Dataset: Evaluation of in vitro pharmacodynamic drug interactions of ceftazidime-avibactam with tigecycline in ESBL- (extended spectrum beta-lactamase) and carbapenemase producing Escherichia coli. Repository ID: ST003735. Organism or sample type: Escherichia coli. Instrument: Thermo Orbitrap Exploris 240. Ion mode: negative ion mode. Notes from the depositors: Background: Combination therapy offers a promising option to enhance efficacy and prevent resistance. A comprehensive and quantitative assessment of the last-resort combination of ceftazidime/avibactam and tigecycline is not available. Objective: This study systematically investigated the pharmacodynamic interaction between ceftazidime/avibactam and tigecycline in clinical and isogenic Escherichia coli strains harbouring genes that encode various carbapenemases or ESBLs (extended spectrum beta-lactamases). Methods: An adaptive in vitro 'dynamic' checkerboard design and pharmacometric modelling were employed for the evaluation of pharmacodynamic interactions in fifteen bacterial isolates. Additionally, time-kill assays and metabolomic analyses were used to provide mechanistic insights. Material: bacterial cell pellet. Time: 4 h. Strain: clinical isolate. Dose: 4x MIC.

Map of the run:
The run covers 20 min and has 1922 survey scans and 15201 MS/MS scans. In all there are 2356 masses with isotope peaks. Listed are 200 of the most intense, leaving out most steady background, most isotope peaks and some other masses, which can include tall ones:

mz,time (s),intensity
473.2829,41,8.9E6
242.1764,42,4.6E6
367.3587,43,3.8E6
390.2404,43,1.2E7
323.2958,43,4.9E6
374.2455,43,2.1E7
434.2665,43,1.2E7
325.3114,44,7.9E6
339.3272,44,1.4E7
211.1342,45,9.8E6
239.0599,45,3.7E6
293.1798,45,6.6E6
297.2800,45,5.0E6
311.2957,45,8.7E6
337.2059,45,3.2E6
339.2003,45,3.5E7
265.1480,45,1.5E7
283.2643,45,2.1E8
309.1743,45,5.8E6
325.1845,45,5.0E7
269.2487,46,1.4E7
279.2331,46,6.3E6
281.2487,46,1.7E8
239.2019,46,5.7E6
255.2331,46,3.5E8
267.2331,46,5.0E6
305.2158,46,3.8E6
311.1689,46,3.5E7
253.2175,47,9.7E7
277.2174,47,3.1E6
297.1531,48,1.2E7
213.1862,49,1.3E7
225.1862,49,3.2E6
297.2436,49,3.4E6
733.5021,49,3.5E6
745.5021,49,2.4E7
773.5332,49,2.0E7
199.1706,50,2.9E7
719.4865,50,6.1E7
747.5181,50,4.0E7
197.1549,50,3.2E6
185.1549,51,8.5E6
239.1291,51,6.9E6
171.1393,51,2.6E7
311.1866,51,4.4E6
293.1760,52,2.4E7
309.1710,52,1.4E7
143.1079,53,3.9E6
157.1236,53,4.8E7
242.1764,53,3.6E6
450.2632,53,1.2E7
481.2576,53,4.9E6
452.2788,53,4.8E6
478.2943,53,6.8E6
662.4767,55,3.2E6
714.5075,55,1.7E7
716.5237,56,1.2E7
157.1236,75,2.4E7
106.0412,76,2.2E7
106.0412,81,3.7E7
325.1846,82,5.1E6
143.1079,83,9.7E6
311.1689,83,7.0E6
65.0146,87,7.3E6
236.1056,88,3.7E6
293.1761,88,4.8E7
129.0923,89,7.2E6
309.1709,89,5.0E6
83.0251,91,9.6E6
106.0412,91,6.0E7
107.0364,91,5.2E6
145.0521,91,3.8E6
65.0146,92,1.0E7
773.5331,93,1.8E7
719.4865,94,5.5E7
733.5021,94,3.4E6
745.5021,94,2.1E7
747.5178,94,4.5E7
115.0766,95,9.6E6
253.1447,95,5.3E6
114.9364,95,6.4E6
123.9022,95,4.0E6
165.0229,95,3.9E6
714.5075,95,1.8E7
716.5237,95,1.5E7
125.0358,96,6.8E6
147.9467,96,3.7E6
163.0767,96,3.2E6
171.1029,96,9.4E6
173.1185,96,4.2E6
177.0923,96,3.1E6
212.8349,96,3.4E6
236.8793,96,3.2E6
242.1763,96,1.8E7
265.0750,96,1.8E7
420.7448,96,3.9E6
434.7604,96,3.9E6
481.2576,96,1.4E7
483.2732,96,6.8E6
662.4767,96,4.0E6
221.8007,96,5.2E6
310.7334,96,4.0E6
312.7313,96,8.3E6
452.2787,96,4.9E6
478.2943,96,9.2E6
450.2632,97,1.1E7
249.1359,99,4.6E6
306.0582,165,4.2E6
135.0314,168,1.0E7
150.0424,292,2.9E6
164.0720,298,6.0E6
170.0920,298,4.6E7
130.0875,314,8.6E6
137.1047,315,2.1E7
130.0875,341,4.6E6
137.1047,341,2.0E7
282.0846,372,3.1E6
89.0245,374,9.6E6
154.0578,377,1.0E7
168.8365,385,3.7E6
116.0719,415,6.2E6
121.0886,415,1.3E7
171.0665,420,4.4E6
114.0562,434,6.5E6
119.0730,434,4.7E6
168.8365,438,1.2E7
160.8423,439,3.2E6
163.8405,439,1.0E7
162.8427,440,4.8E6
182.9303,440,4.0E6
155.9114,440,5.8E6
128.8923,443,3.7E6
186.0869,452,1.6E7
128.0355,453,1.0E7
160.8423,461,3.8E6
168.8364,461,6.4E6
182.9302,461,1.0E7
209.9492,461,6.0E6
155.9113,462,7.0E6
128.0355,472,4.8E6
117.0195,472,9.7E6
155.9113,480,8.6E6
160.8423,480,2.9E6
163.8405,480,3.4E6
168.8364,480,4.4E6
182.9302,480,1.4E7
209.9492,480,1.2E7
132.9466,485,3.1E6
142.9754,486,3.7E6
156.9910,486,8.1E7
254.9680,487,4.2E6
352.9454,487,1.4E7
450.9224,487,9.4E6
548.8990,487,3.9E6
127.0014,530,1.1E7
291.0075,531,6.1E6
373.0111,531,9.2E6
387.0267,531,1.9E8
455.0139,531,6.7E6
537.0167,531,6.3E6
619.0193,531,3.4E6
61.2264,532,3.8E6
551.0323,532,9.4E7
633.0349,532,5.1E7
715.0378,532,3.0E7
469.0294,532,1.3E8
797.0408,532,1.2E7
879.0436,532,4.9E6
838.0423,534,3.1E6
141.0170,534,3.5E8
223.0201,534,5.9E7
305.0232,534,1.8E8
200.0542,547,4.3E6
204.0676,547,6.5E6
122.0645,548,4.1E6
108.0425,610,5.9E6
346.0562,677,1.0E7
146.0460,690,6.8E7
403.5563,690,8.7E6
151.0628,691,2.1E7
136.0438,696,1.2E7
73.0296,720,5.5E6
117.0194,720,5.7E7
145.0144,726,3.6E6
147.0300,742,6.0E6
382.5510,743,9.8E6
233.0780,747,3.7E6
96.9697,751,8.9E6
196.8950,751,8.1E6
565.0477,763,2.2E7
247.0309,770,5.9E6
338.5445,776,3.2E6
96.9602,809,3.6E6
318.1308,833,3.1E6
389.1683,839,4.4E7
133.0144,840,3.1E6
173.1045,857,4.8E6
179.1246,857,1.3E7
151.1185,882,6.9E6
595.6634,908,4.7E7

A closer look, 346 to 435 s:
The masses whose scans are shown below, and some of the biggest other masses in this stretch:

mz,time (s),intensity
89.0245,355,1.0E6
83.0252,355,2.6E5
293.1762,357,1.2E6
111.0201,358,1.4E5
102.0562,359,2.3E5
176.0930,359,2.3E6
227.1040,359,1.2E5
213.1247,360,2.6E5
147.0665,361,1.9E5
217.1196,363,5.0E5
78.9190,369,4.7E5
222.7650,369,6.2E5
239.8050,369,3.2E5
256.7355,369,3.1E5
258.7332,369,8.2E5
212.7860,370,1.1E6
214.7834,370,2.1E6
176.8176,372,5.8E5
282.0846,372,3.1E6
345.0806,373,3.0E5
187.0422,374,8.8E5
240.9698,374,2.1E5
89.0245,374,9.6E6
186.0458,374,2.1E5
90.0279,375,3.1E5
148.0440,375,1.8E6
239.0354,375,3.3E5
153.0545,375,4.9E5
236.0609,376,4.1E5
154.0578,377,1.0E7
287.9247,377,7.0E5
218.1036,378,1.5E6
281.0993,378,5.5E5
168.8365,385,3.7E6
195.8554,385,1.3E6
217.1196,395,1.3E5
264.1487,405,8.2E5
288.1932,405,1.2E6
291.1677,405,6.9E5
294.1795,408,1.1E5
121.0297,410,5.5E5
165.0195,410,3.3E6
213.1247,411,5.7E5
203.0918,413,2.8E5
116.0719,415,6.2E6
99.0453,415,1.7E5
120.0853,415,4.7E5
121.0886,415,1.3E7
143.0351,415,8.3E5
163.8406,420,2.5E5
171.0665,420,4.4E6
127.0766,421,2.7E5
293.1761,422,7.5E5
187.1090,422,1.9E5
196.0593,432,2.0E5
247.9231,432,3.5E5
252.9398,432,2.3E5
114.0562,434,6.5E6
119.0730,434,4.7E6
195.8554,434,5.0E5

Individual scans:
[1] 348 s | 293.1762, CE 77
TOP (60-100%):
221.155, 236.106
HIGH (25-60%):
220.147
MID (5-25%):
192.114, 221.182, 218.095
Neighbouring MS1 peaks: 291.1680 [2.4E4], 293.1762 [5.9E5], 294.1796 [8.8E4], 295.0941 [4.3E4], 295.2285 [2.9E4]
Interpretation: Level 4: C17H25O4-.

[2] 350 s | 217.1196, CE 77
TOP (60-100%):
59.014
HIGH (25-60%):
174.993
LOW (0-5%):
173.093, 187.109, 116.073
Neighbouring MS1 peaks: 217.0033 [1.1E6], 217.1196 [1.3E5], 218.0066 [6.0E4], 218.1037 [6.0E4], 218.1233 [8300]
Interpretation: Ion formula C9H17N2O4-; adduct and structure open. Estimated probability 0.99.

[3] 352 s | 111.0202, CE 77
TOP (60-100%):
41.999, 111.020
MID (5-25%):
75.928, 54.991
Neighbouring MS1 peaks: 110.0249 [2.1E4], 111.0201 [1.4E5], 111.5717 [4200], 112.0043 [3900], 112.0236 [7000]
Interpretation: Ion formula C4H3N2O2-; adduct and structure open. Estimated probability 1.00.

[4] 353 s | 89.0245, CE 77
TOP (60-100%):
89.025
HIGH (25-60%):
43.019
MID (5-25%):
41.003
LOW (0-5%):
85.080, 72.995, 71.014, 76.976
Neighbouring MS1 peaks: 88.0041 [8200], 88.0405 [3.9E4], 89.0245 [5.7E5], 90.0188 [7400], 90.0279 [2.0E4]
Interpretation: Peaks explained: 71.014 C3H3O2-, 43.019 C2H3O-, 41.003 C2HO-. Ion formula C3H5O3-; adduct and structure open. Estimated probability 1.00.

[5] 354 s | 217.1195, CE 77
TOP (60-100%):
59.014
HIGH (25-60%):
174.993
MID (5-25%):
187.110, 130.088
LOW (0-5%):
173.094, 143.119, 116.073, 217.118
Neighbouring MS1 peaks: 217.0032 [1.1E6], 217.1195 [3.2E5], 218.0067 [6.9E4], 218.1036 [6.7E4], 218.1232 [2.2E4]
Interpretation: Assigned product ions: 187.110 C8H15N2O3-, 59.014 C2H3O2-. Ion formula C9H17N2O4-; adduct and structure open. Estimated probability 0.99.

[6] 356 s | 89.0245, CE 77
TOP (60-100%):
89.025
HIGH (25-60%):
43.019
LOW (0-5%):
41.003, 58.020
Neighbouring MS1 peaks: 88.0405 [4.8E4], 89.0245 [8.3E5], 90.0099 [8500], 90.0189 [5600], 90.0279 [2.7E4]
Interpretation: Ion formula C3H5O3-; adduct and structure open. Estimated probability 1.00.

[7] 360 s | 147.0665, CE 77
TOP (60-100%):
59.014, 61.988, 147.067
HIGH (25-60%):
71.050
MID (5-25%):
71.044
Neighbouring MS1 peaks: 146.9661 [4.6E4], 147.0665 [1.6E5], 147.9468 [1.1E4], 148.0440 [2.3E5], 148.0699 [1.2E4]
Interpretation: Fragment formulas: 71.050 C4H7O-, 59.014 C2H3O2-. Ion formula C6H11O4-; adduct and structure open. Estimated probability 0.99.

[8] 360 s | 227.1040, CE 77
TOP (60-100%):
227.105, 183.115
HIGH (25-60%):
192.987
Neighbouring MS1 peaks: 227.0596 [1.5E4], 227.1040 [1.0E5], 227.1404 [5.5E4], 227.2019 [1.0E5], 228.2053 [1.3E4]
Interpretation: C10H15N2O4-; most likely C10H16N2O4 as [M-H]-. No structure assigned. A better scan would help confirm this. Estimated probability 0.73. The spectrum may be mixed.
Possible structures for C10H16N2O4 [M-H]- (probability):
- 3-(3,6-dioxo-5-propan-2-ylpiperazin-2-yl)propanoic acid, CC(C)C1NC(=O)C(CCC(=O)O)NC1=O (0.19)
- Pyroglutamylvaline, CC(C)C(NC(=O)C1CCC(=O)N1)C(=O)O (0.07)
- not listed (0.74)

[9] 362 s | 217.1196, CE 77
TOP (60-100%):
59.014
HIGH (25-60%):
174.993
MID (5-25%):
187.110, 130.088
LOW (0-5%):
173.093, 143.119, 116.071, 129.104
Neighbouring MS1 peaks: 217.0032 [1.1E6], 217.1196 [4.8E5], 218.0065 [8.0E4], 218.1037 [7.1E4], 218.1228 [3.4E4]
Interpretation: Peaks explained: 187.110 C8H15N2O3-, 59.014 C2H3O2-. Ion formula C9H17N2O4-; adduct and structure open. Estimated probability 0.99.

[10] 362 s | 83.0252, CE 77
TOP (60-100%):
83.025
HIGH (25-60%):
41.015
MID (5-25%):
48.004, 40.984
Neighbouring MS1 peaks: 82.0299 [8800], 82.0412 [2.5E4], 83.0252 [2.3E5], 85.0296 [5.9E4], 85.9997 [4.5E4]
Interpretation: Ion formula C3H3N2O-; adduct and structure open. Estimated probability 1.00.
Possible structures for C3H4N2O [M-H]- (probability):
- 1,3-Dihydroimidazol-2-one, O=c1[nH]cc[nH]1 (0.28)
- Cyanoacetamide, N#CCC(N)=O (0.06)
- 4H-1,3-oxazol-5-imine, N=C1CN=CO1 (0.05)
- not listed (0.61)

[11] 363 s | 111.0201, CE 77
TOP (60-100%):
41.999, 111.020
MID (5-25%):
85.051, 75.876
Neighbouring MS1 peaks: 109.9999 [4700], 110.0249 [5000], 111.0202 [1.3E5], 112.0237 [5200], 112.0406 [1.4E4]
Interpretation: Ion formula C4H3N2O2-; adduct and structure open. Estimated probability 1.00.

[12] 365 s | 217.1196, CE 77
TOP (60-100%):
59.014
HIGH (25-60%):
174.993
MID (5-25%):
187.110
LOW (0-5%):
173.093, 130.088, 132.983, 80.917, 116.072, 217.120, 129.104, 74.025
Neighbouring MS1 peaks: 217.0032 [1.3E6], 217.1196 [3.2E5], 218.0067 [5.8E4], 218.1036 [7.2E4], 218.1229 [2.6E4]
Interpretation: Peaks explained: 187.110 C8H15N2O3-, 173.093 C7H13N2O3-, 59.014 C2H3O2-. Ion formula C9H17N2O4-; adduct and structure open. Estimated probability 0.99.

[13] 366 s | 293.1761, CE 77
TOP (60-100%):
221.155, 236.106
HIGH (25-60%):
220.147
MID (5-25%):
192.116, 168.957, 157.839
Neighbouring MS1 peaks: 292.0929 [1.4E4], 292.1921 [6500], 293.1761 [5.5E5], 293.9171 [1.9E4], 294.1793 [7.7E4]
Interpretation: Formula only (level 4): ion C17H25O4-; adduct uncertain.

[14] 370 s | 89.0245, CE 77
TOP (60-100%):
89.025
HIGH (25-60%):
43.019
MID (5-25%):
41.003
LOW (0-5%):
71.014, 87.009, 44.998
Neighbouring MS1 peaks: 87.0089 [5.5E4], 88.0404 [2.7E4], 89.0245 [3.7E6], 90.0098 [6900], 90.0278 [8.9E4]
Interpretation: Ion formula C3H5O3-; adduct and structure open. Estimated probability 1.00.

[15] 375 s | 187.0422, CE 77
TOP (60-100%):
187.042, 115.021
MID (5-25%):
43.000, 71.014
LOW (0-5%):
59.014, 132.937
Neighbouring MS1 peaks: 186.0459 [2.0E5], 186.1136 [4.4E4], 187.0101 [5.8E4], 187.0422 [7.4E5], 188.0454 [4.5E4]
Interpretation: Unassigned.

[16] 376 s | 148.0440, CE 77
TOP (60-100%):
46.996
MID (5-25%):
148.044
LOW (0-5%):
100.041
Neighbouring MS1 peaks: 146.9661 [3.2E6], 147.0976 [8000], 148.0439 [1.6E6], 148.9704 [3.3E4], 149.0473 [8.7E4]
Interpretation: C5H11NO2S, seen as [M-H]-; assigned to Methionine, CSCCC(N)C(=O)O. Estimated probability 0.90. Class: Carboxylic acids and derivatives.
Possible structures for C5H11NO2S [M-H]- (probability):
- Methionine, CSCCC(N)C(=O)O (0.90)
- not listed (0.10)

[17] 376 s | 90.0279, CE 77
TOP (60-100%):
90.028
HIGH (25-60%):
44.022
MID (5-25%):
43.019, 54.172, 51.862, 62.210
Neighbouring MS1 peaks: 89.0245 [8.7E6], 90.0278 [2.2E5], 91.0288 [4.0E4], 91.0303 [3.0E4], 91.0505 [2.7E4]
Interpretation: Ion formula C3H5O3-; adduct and structure open. The selected precursor is its M+1 isotope peak.

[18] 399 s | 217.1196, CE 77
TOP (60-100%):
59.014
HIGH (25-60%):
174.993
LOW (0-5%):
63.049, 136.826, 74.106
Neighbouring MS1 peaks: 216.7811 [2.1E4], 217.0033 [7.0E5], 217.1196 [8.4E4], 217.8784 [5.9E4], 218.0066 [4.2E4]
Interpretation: C9H17N2O4-; most likely C9H18N2O4 as [M-H]-. No structure assigned. Estimated probability 0.75. The spectrum may be mixed.

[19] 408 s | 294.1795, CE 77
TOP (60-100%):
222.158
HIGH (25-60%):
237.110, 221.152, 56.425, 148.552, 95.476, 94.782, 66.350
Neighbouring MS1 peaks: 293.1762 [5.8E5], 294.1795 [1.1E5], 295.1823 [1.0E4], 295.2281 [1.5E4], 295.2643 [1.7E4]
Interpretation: Ion formula C17H25O4-; adduct and structure open. The selected precursor is its M+1 isotope peak.

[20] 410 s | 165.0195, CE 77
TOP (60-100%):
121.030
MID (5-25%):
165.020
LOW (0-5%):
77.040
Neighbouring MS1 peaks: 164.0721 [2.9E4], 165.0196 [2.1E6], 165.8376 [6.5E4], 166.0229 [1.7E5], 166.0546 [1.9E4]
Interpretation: C8H5O4-; most likely C8H6O4 as [M-H]-. No structure assigned. Estimated probability 0.94.

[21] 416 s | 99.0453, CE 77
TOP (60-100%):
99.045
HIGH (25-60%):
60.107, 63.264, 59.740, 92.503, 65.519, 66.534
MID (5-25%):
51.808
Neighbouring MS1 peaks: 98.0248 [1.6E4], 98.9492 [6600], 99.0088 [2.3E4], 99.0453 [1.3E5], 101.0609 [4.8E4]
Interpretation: Best ion formula, uncertain: C5H7O2-. Possibly formed in the source. Much of the strong signal is not assigned to this ion.

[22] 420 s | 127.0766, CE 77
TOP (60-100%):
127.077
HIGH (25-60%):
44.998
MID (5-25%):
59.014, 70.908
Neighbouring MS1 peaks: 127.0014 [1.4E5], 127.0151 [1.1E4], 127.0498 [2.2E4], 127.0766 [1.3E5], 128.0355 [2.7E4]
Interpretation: Ion formula C7H11O2-; adduct and structure open. Estimated probability 0.96.

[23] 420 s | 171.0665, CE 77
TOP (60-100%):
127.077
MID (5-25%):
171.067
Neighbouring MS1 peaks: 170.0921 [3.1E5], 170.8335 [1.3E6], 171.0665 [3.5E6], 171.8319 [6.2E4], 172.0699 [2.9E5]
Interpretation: C8H11O4-; most likely C8H12O4 as [M-H]-. No structure assigned. Estimated probability 0.99.

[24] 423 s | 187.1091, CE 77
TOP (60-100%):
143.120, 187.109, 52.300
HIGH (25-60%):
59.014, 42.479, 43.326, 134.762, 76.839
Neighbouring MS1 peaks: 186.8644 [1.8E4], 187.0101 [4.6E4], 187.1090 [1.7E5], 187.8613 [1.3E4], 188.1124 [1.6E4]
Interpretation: C8H15N2O3-; most likely C8H16N2O3 as [M-H]-. No structure assigned. Much of the strong signal is not assigned to this ion.

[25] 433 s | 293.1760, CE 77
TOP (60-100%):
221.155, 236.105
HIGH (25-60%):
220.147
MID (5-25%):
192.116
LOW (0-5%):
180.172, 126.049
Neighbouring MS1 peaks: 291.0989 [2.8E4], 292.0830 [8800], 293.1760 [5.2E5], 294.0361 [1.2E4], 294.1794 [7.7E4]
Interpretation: Formula only (level 4): ion C17H25O4-; adduct uncertain.

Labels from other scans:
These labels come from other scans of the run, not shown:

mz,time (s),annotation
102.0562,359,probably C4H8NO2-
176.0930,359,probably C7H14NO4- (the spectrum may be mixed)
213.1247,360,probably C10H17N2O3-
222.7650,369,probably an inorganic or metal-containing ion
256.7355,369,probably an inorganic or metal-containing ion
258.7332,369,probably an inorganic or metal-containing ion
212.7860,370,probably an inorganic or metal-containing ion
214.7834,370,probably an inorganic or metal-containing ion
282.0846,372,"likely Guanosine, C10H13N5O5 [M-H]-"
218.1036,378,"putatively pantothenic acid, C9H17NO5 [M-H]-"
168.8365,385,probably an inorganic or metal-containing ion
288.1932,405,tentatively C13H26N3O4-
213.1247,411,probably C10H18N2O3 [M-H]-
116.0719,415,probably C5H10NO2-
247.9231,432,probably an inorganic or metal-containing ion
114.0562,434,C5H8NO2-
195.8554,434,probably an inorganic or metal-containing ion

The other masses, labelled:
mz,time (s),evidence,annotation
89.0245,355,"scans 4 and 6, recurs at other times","C3H5O3- (perhaps background, or a peak's tail)"
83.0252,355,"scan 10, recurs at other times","C3H3N2O- (perhaps background, or a peak's tail)"
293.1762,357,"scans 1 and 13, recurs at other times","C17H25O4- (perhaps background, or a peak's tail)"
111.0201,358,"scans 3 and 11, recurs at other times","C4H3N2O2- (perhaps background, or a peak's tail)"
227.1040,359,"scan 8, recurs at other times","probably C10H16N2O4 [M-H]- (the spectrum may be mixed) (perhaps background, or a peak's tail)"
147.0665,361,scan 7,C6H11O4-
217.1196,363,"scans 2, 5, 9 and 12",C9H17N2O4-
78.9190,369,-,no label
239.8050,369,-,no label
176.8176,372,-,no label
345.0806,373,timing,probably [M+NO3]- of the molecule that gives 282.0846 (likely Guanosine)
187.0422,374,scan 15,no label
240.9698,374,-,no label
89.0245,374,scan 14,C3H5O3-
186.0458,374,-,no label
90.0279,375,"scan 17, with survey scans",probably an isotope peak of 89.0245
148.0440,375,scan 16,"Methionine, C5H11NO2S [M-H]-"
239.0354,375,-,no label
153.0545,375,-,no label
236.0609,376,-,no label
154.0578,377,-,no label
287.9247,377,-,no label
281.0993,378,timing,probably [M+NO3]- of the molecule that gives 218.1036 (putatively pantothenic acid)
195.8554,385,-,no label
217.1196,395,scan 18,probably C9H18N2O4 [M-H]- (the spectrum may be mixed)
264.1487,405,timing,probably [M+Cl]- of the molecule that gives 288.1932 (tentatively C11H23N3O2)
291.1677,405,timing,probably [M+NO3]- of the molecule that gives 288.1932 (tentatively C11H23N3O2)
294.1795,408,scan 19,perhaps an isotope peak of C17H25O4-
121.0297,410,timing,probably an in-source fragment of the molecule that gives 165.0195 (C8H6O4)
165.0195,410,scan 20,probably C8H6O4 [M-H]-
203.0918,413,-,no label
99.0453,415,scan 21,tentatively C5H7O2- (the spectrum may be mixed)
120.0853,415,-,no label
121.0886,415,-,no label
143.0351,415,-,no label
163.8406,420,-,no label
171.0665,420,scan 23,probably C8H12O4 [M-H]-
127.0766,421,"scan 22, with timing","C7H11O2-, probably an in-source fragment of the molecule that gives 171.0665 (C8H12O4)"
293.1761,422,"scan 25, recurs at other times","C17H25O4- (perhaps background, or a peak's tail)"
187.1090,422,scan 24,probably C8H16N2O3 [M-H]- (the spectrum may be mixed)
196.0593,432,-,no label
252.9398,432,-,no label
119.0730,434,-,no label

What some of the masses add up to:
- At 372 s, 2 masses probably come from one molecule, likely Guanosine (C10H13N5O5): 282.0846 [M-H]- and 345.0806 [M+NO3]-.
- At 378 s, 2 masses probably come from one molecule, putatively pantothenic acid (C9H17NO5): 218.1036 [M-H]- and 281.0993 [M+NO3]-.
- At 405 s, 3 masses probably come from one molecule, C11H23N3O2: 288.1932 [M+CH3COO]-, 264.1487 [M+Cl]- and 291.1677 [M+NO3]-.
- At 410 s, 2 masses probably come from one molecule, C8H6O4: 165.0195 [M-H]- and 121.0297 fragment.
- At 420 s, 2 masses probably come from one molecule, C8H12O4: 171.0665 [M-H]- and 127.0766 fragment.